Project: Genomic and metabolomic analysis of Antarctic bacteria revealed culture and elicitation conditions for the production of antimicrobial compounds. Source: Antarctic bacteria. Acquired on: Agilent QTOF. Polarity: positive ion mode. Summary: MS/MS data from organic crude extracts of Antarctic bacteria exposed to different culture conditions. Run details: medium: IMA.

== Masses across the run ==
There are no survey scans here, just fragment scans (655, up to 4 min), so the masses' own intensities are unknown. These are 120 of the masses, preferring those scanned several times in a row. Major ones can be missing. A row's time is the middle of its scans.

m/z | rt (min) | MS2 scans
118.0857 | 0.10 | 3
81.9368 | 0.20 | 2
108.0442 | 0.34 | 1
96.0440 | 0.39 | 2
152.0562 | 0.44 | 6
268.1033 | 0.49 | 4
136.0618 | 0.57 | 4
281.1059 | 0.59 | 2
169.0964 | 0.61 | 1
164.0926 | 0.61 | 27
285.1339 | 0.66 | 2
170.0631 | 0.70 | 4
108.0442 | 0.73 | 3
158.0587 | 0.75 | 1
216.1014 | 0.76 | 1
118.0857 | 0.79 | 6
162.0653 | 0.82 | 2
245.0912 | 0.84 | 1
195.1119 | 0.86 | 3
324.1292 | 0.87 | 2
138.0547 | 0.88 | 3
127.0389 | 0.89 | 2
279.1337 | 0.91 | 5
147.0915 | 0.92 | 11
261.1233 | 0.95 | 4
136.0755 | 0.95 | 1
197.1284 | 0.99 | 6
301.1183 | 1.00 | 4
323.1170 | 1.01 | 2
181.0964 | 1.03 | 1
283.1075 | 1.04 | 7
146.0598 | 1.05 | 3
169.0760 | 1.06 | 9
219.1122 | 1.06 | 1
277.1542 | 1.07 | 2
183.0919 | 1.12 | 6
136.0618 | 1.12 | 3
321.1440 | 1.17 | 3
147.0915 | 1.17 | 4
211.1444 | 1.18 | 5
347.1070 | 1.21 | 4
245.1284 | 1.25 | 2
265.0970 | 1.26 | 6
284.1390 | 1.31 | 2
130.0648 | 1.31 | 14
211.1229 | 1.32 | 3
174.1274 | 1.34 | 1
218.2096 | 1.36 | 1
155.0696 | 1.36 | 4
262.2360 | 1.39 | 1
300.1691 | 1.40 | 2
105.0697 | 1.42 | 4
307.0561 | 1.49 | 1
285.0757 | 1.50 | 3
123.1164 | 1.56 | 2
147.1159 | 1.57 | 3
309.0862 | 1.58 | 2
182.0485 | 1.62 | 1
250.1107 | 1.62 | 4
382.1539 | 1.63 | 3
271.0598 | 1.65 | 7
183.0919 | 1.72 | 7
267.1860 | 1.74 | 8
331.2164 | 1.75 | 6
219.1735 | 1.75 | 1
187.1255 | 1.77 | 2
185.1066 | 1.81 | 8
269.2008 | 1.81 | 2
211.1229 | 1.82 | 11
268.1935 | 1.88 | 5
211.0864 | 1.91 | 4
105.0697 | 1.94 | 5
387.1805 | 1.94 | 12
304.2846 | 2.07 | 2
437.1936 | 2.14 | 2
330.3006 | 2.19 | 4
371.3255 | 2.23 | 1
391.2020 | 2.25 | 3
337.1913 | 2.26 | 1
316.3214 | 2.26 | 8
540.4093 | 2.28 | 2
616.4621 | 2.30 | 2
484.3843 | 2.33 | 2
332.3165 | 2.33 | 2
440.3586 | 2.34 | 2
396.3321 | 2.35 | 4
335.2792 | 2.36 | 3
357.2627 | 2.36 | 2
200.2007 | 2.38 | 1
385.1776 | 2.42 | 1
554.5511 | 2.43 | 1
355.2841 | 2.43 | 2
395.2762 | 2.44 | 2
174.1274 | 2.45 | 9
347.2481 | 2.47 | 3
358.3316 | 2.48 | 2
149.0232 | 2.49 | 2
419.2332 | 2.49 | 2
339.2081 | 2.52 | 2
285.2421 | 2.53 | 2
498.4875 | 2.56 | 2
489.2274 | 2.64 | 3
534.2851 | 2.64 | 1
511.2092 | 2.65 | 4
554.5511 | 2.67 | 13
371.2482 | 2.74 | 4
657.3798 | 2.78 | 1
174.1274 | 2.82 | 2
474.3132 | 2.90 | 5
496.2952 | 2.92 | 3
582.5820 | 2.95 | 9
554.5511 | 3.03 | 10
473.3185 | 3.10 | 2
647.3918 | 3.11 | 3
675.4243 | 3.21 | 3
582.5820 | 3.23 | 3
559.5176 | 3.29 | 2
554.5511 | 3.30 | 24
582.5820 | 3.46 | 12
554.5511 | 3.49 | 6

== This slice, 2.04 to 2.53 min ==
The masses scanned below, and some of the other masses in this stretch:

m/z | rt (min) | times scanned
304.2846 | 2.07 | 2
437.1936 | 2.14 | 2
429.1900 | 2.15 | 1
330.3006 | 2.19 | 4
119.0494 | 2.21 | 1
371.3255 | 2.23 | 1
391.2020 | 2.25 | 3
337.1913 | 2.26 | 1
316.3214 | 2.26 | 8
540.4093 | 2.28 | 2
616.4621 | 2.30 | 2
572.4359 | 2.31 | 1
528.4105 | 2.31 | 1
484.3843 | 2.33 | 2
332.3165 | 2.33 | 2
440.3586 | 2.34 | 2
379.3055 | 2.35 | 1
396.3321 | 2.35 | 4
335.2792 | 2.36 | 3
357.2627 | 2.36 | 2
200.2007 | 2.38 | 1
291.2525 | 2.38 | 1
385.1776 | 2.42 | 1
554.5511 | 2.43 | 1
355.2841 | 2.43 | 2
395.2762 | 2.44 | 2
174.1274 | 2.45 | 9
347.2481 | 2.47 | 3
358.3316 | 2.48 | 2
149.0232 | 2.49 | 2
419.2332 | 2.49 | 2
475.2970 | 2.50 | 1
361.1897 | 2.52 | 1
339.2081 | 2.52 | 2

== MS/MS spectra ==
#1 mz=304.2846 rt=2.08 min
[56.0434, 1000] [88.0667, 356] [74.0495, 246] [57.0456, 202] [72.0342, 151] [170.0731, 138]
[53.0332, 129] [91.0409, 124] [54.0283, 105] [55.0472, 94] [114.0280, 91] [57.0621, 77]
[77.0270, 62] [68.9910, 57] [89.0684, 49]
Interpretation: Tentative composition C17H38NO3+. Another ion of the same compound would help confirm this. Some main peaks are unassigned, so the spectrum may be mixed.

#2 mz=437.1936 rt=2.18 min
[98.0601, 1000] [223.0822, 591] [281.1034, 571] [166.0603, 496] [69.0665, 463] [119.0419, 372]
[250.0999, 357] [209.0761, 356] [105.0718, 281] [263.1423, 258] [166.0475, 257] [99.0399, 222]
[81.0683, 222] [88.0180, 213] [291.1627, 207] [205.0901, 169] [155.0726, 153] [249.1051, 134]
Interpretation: Tentative composition C24H30NaO6+. This scan alone may not settle the call. Some main peaks are unassigned, so the spectrum may be mixed.

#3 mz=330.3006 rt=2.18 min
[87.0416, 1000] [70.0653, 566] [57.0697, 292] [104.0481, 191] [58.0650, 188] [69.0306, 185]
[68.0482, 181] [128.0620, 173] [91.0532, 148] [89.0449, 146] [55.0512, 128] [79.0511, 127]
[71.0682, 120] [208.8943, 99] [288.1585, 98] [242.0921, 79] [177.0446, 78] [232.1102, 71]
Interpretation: Tentative composition C19H40NO3+. This scan alone may not settle the call.

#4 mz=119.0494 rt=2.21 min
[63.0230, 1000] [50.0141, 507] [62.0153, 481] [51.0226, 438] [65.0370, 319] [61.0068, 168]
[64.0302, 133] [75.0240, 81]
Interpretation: Ion formula C8H7O+; adduct and structure open.
Fragment ions: 65.0370: C5H5+ (loss of C3H2O); 63.0230: C5H3+ (loss of C3H4O); 51.0226: C4H3+ (loss of C4H4O)

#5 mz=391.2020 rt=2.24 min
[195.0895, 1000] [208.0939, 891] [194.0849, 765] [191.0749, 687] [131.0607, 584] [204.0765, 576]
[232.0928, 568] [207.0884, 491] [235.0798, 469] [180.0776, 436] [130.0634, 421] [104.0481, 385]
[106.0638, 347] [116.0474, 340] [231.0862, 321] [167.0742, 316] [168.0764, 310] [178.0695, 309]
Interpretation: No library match. No confident formula.

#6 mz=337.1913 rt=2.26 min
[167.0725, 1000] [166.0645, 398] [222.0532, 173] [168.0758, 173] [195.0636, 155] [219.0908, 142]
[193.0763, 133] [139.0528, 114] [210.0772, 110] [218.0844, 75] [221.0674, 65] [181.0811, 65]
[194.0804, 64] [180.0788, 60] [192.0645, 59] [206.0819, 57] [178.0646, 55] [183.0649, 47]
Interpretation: Tentative composition C21H25N2O2+.
Fragment ions: 222.0532: C14H8NO2+; 219.0908: C15H11N2+; 193.0763: C13H9N2+; 180.0788: C13H10N+; 178.0646: C13H8N+; 166.0645: C12H8N+; 139.0528: C11H7+

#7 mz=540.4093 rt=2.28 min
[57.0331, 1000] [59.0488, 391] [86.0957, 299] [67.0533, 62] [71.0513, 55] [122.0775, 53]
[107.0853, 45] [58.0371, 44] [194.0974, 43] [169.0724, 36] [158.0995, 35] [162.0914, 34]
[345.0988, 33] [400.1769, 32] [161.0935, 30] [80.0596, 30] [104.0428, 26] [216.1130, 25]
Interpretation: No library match. No confident formula. Small ions: 86.0957 C5H12N+, 59.0488 C3H7O+, 57.0331 C3H5O+. Possible markers: 86.0957 (leucine or isoleucine immonium).

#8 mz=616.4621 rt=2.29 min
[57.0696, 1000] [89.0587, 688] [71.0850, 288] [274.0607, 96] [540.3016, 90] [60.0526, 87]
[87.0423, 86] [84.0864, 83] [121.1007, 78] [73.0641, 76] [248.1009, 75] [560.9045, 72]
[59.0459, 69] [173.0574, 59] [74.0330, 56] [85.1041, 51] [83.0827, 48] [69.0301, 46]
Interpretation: Likely formula C30H62O11 ([M+NH4]+, ion C30H66NO11+). Class: Organooxygen compounds.
Structure candidates for C30H62O11 [M+NH4]+, most likely first: CCCCCCCCCCOCCOCCOCCOCCOCCOCCOCCOCCOCCOCCO 0.49; none of these 0.51
Fragment ions: 173.0574: C11H9O2+; 121.1007: C9H13+; 89.0587: C4H9O2+; 87.0423: C4H7O2+; 73.0641: C4H9O+; 71.0850: C5H11+; 57.0696: C4H9+

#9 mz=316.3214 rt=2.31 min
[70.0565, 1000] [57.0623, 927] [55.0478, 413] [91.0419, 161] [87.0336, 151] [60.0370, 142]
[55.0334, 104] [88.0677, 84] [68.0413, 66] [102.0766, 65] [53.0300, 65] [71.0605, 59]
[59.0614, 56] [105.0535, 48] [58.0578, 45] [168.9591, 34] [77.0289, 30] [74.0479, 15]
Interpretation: Ion formula C19H42NO2+; adduct and structure open. This scan alone may not settle the call. Some main peaks are unassigned, so the spectrum may be mixed.

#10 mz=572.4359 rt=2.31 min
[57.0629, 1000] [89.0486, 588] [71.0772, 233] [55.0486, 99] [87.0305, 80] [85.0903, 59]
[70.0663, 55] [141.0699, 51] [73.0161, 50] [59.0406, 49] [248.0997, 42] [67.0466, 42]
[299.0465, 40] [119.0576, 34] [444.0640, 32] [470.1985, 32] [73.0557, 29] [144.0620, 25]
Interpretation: Ion formula C28H62NO10+; adduct and structure open. This scan alone may not settle the call. Some main peaks are unassigned, so the spectrum may be mixed.

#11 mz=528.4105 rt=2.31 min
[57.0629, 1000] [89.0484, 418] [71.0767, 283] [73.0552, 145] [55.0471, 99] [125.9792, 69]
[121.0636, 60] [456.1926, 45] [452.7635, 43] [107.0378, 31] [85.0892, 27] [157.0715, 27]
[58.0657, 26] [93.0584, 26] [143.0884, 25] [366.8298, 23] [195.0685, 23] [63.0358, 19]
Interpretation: Tentative composition C26H58NO9+. This scan alone may not settle the call. Some main peaks are unassigned, so the spectrum may be mixed.

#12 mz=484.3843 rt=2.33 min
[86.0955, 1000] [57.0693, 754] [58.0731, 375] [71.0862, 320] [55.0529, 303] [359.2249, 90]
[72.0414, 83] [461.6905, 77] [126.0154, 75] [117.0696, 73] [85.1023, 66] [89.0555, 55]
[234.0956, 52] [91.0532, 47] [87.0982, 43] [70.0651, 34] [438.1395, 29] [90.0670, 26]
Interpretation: Ion formula C24H54NO8+; adduct and structure open. Class: Organooxygen compounds. This scan alone may not settle the call.
Fragment ions: 117.0696: C9H9+; 91.0532: C7H7+; 85.1023: C6H13+; 71.0862: C5H11+; 57.0693: C4H9+; 55.0529: C4H7+

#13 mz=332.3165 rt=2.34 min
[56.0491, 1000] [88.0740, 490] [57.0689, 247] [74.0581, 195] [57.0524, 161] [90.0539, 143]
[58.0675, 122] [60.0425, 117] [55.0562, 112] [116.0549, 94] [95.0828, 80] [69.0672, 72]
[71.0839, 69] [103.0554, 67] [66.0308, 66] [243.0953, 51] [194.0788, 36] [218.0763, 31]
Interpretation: Tentative composition C19H42NO3+. Another ion of the same compound would help confirm this.
Fragment ions: 90.0539: C3H8NO2+; 88.0740: C4H10NO+; 71.0839: C5H11+; 57.0689: C4H9+; 56.0491: C3H6N+

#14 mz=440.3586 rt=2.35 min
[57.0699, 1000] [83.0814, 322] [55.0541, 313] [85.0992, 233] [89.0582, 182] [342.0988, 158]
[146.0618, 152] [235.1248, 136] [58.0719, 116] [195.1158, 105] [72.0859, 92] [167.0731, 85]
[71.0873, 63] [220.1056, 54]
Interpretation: Likely formula C22H46O7 ([M+NH4]+, ion C22H50NO7+). Class: Organooxygen compounds.
Structure candidates for C22H46O7 [M+NH4]+, most likely first: CCCCCCCCCCOCCOCCOCCOCCOCCOCCO 0.50; none of these 0.50
Fragment ions: 89.0582: C4H9O2+; 85.0992: C6H13+; 57.0699: C4H9+; 55.0541: C4H7+

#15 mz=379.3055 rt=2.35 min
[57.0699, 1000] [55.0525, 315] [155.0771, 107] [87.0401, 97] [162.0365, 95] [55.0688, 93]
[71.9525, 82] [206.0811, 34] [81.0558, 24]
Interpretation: Tentative composition C20H43O6+. Another ion of the same compound would help confirm this.
Fragment ions: 57.0699: C4H9+; 55.0525: C4H7+

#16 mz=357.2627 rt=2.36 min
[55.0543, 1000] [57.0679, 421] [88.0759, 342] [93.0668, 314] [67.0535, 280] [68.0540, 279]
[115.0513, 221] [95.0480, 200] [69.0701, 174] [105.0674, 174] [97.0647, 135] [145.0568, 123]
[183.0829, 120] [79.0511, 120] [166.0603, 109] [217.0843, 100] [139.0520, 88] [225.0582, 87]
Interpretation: Tentative composition C20H37O5+. Some main peaks are unassigned, so the spectrum may be mixed.

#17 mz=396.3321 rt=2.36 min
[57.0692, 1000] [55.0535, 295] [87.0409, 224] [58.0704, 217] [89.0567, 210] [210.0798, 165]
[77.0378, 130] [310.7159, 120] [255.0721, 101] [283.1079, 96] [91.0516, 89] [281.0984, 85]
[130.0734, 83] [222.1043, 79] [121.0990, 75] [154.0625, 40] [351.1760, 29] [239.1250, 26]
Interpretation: Likely formula C20H42O6 ([M+NH4]+, ion C20H46NO6+). This scan alone may not settle the call.
Structure candidates for C20H42O6 [M+NH4]+, most likely first: 2-[2-[2-[2-(2-decoxyethoxy)ethoxy]ethoxy]ethoxy]ethanol, CCCCCCCCCCOCCOCCOCCOCCOCCO 0.27; 2-[2-[12-[2-(2-hydroxyethoxy)ethoxy]dodecoxy]ethoxy]ethanol, OCCOCCOCCCCCCCCCCCCOCCOCCO 0.06; none of these 0.67
Fragment ions: 77.0378: C6H5+; 57.0692: C4H9+; 55.0535: C4H7+

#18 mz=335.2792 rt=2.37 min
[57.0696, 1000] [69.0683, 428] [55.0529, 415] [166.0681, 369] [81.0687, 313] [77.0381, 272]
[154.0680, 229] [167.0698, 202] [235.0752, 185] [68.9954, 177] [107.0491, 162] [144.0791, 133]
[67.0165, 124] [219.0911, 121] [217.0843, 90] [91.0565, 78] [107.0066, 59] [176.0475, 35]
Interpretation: Likely formula C18H38O5 ([M+H]+, ion C18H39O5+). Class: Organooxygen compounds. This scan alone may not settle the call.
Structure candidates for C18H38O5 [M+H]+, most likely first: 2-[2-[2-(2-decoxyethoxy)ethoxy]ethoxy]ethanol, CCCCCCCCCCOCCOCCOCCOCCO 0.42; 2-[2-[2-[2-(3-methylnonoxy)ethoxy]ethoxy]ethoxy]ethanol, CCCCCCC(C)CCOCCOCCOCCOCCO 0.05; none of these 0.53
Fragment ions: 107.0491: C7H7O+; 81.0687: C6H9+; 77.0381: C6H5+; 69.0683: C5H9+; 68.9954: C3HO2+; 67.0165: C4H3O+; 57.0696: C4H9+; 55.0529: C4H7+

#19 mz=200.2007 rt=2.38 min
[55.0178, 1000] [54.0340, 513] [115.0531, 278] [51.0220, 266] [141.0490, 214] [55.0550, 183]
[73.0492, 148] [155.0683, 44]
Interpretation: Tentative composition C12H26NO+.
Structure candidates for C12H25NO [M+H]+, most likely first: 2,3-dipentyloxiran-2-amine, CCCCCC1OC1(N)CCCCC 0.14; none of these 0.86
Fragment ions: 55.0550: C4H7+; 55.0178: C3H3O+; 54.0340: C3H4N+; 51.0220: C4H3+

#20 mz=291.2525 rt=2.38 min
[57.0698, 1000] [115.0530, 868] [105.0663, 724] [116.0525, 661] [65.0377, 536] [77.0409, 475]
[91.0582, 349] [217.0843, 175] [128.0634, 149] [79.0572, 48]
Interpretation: Tentative composition C16H35O4+. This scan alone may not settle the call.

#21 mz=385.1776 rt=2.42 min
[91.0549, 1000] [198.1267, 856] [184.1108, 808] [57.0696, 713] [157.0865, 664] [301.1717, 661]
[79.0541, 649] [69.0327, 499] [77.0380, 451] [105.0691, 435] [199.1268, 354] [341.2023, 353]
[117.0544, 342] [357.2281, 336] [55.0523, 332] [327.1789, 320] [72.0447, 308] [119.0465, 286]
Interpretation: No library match. No confident formula. Small ions: 79.0541 C6H7+, 72.0447 C3H6NO+, 57.0696 C4H9+.

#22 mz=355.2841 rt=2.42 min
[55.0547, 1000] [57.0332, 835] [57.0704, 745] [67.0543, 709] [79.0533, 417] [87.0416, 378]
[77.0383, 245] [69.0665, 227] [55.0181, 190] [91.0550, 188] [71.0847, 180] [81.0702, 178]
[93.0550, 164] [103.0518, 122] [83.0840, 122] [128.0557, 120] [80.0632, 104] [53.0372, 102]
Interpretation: Ion formula C21H39O4+; adduct and structure open.
Fragment ions: 93.0550: C3H9O3+; 91.0550: C7H7+; 83.0840: C6H11+; 81.0702: C6H9+; 79.0533: C6H7+; 77.0383: C6H5+; 71.0847: C5H11+; 67.0543: C5H7+; 57.0704: C4H9+; 57.0332: C3H5O+; 55.0547: C4H7+; 55.0181: C3H3O+; 53.0372: C4H5+

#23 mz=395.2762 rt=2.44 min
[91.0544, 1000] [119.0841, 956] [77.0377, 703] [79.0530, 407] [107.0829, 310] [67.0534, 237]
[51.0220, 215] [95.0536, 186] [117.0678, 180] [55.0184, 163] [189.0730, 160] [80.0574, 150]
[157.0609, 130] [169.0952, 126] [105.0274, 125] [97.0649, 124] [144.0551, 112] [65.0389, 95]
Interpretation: Likely formula C23H38O5 ([M+H]+, ion C23H39O5+). This scan alone may not settle the call.
Structure candidates for C23H38O5 [M+H]+, most likely first: Gemeprost, CCCCC(C)(C)C(O)C=CC1C(O)CC(=O)C1CCCCC=CC(=O)OC 0.18; none of these 0.82
Fragment ions: 119.0841: C9H11+; 97.0649: C6H9O+; 91.0544: C7H7+; 79.0530: C6H7+; 77.0377: C6H5+; 67.0534: C5H7+; 65.0389: C5H5+; 55.0184: C3H3O+; 51.0220: C4H3+

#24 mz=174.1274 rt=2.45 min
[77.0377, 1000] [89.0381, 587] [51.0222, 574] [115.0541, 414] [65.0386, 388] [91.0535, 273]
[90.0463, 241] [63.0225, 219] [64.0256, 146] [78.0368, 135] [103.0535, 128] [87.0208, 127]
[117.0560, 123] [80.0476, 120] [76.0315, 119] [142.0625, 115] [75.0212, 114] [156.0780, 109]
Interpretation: Tentatively 2,2,4-Trimethyl-1,2-dihydroquinoline, CC1=CC(C)(C)Nc2ccccc21 (C12H15N, [M+H]+).
Structure candidates for C12H15N [M+H]+, most likely first: 2,2,4-Trimethyl-1,2-dihydroquinoline, CC1=CC(C)(C)Nc2ccccc21 0.55; none of these 0.45
Fragment ions: 115.0541: C9H7+ (loss of C3H9N); 103.0535: C8H7+ (loss of C4H9N); 91.0535: C7H7+ (loss of C5H9N); 89.0381: C7H5+ (loss of C5H11N); 80.0476: C5H6N+ (loss of C7H10); 77.0377: C6H5+ (loss of C6H11N); 65.0386: C5H5+; 63.0225: C5H3+; 51.0222: C4H3+

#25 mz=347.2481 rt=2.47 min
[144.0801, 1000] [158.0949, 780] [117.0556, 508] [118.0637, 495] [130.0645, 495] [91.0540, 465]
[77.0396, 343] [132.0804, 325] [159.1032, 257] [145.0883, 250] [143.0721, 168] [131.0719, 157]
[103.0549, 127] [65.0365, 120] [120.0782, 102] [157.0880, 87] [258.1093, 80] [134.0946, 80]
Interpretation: Elutes with scan 24, and together they fit one molecule, C12H15N, as [M+H]+ there and [2M+H]+ here. That would make the ion C24H31N2+.
Structure candidates for C24H30N2 [M+H]+, most likely first: CC1=CC(C)(C)Nc2ccc(C3(C)CC(C)(C)Nc4ccccc43)cc21 0.16; none of these 0.84
Fragment ions: 158.0949: C11H12N+; 144.0801: C10H10N+; 134.0946: C9H12N+; 132.0804: C9H10N+; 130.0645: C9H8N+; 118.0637: C8H8N+; 103.0549: C8H7+; 91.0540: C7H7+; 77.0396: C6H5+

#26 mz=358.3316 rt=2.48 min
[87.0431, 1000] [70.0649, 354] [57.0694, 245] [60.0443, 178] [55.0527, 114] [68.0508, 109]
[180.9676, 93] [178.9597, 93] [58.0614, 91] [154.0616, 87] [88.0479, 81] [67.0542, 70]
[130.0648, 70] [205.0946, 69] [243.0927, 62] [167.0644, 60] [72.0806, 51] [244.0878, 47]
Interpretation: Likely formula C21H43NO3 ([M+H]+, ion C21H44NO3+).
Fragment ions: 87.0431: C4H7O2+; 72.0806: C4H10N+; 70.0649: C4H8N+; 68.0508: C4H6N+; 67.0542: C5H7+; 60.0443: C2H6NO+; 57.0694: C4H9+; 55.0527: C4H7+

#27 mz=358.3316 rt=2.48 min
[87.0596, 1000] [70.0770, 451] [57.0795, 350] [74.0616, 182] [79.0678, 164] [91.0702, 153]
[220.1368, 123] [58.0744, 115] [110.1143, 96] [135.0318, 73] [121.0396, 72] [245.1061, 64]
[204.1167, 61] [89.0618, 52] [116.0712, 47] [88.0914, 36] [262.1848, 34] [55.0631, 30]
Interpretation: Tentative composition C21H44NO3+. This scan alone may not settle the call. Some main peaks are unassigned, so the spectrum may be mixed.

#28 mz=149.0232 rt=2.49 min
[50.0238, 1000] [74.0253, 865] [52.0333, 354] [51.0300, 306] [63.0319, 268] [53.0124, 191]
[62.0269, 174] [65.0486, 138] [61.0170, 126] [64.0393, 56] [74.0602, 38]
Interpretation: Tentative composition C8H5O3+. Some main peaks are unassigned, so the spectrum may be mixed.

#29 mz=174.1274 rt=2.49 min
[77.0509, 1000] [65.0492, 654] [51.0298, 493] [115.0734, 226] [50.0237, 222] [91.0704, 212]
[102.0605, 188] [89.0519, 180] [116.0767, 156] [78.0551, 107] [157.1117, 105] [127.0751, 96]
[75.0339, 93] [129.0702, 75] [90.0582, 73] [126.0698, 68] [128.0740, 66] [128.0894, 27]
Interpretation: Ion formula C12H16N+; adduct and structure open. This scan alone may not settle the call. Some main peaks are unassigned, so the spectrum may be mixed.

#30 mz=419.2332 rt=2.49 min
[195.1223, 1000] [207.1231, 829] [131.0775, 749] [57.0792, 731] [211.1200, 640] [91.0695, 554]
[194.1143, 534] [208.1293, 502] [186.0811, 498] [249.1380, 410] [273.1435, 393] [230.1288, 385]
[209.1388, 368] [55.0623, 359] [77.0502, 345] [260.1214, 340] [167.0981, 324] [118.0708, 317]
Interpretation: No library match. No confident formula.

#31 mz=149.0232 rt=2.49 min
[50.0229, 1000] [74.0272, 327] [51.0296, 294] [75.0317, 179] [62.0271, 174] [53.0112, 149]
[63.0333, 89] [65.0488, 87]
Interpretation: Tentative composition C8H5O3+. Some main peaks are unassigned, so the spectrum may be mixed.

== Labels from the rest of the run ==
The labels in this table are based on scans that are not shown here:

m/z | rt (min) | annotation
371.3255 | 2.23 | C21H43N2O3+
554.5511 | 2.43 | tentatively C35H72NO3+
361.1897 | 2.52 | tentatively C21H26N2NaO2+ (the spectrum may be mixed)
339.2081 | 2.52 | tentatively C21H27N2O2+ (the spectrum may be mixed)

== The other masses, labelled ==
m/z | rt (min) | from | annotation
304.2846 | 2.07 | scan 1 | tentatively C17H38NO3+ (the spectrum may be mixed)
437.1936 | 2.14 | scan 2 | tentatively C24H30NaO6+ (the spectrum may be mixed)
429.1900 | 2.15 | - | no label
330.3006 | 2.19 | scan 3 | tentatively C19H40NO3+
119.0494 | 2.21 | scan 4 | C8H7O+
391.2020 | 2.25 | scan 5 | no label
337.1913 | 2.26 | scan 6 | tentatively C21H25N2O2+
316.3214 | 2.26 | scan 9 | probably C19H42NO2+ (the spectrum may be mixed)
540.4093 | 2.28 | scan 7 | no label
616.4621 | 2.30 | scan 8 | probably C30H62O11 [M+NH4]+, in a PEG-type series, so probably a contaminant
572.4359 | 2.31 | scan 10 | probably C28H62NO10+ (the spectrum may be mixed), in a PEG-type series, so probably a contaminant
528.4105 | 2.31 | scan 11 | tentatively C26H58NO9+ (the spectrum may be mixed), in a PEG-type series, so probably a contaminant
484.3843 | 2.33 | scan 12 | probably C24H54NO8+, in a PEG-type series, so probably a contaminant
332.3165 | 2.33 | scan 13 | tentatively C19H42NO3+
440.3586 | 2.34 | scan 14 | probably C22H46O7 [M+NH4]+, in a PEG-type series, so probably a contaminant
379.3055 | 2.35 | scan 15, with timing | probably [M+H]+ of the molecule that gives 396.3321 (C20H42O6), in a PEG-type series, so probably a contaminant
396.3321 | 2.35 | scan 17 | probably C20H42O6 [M+NH4]+, in a PEG-type series, so probably a contaminant
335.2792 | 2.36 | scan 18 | probably C18H38O5 [M+H]+
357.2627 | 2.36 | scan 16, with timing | tentatively C20H37O5+ (the spectrum may be mixed), though it may just be [M+Na]+ of the molecule that gives 335.2792 (C18H38O5)
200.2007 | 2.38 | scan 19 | tentatively C12H26NO+
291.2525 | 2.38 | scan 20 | tentatively C16H35O4+
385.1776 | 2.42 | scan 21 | no label
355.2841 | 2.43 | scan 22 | C21H39O4+
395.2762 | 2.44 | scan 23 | probably C23H38O5 [M+H]+
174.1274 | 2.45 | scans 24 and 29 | tentatively 2,2,4-Trimethyl-1,2-dihydroquinoline, C12H15N [M+H]+, usually a lab contaminant
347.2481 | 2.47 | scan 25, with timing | probably [2M+H]+ of the molecule that gives 174.1274 (tentatively 2,2,4-Trimethyl-1,2-dihydroquinoline), usually a lab contaminant
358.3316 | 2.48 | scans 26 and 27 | probably C21H43NO3 [M+H]+
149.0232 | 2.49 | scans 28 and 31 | tentatively C8H5O3+ (the spectrum may be mixed)
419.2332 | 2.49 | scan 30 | no label
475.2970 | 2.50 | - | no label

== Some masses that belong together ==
- At 2.35 min, 2 masses probably come from one molecule, C20H42O6, in a PEG-type series, so probably a contaminant: 396.3321 [M+NH4]+ and 379.3055 [M+H]+.
- At 2.45 min, 2 masses probably come from one molecule, tentatively 2,2,4-Trimethyl-1,2-dihydroquinoline (C12H15N), usually a lab contaminant: 174.1274 [M+H]+ and 347.2481 [2M+H]+.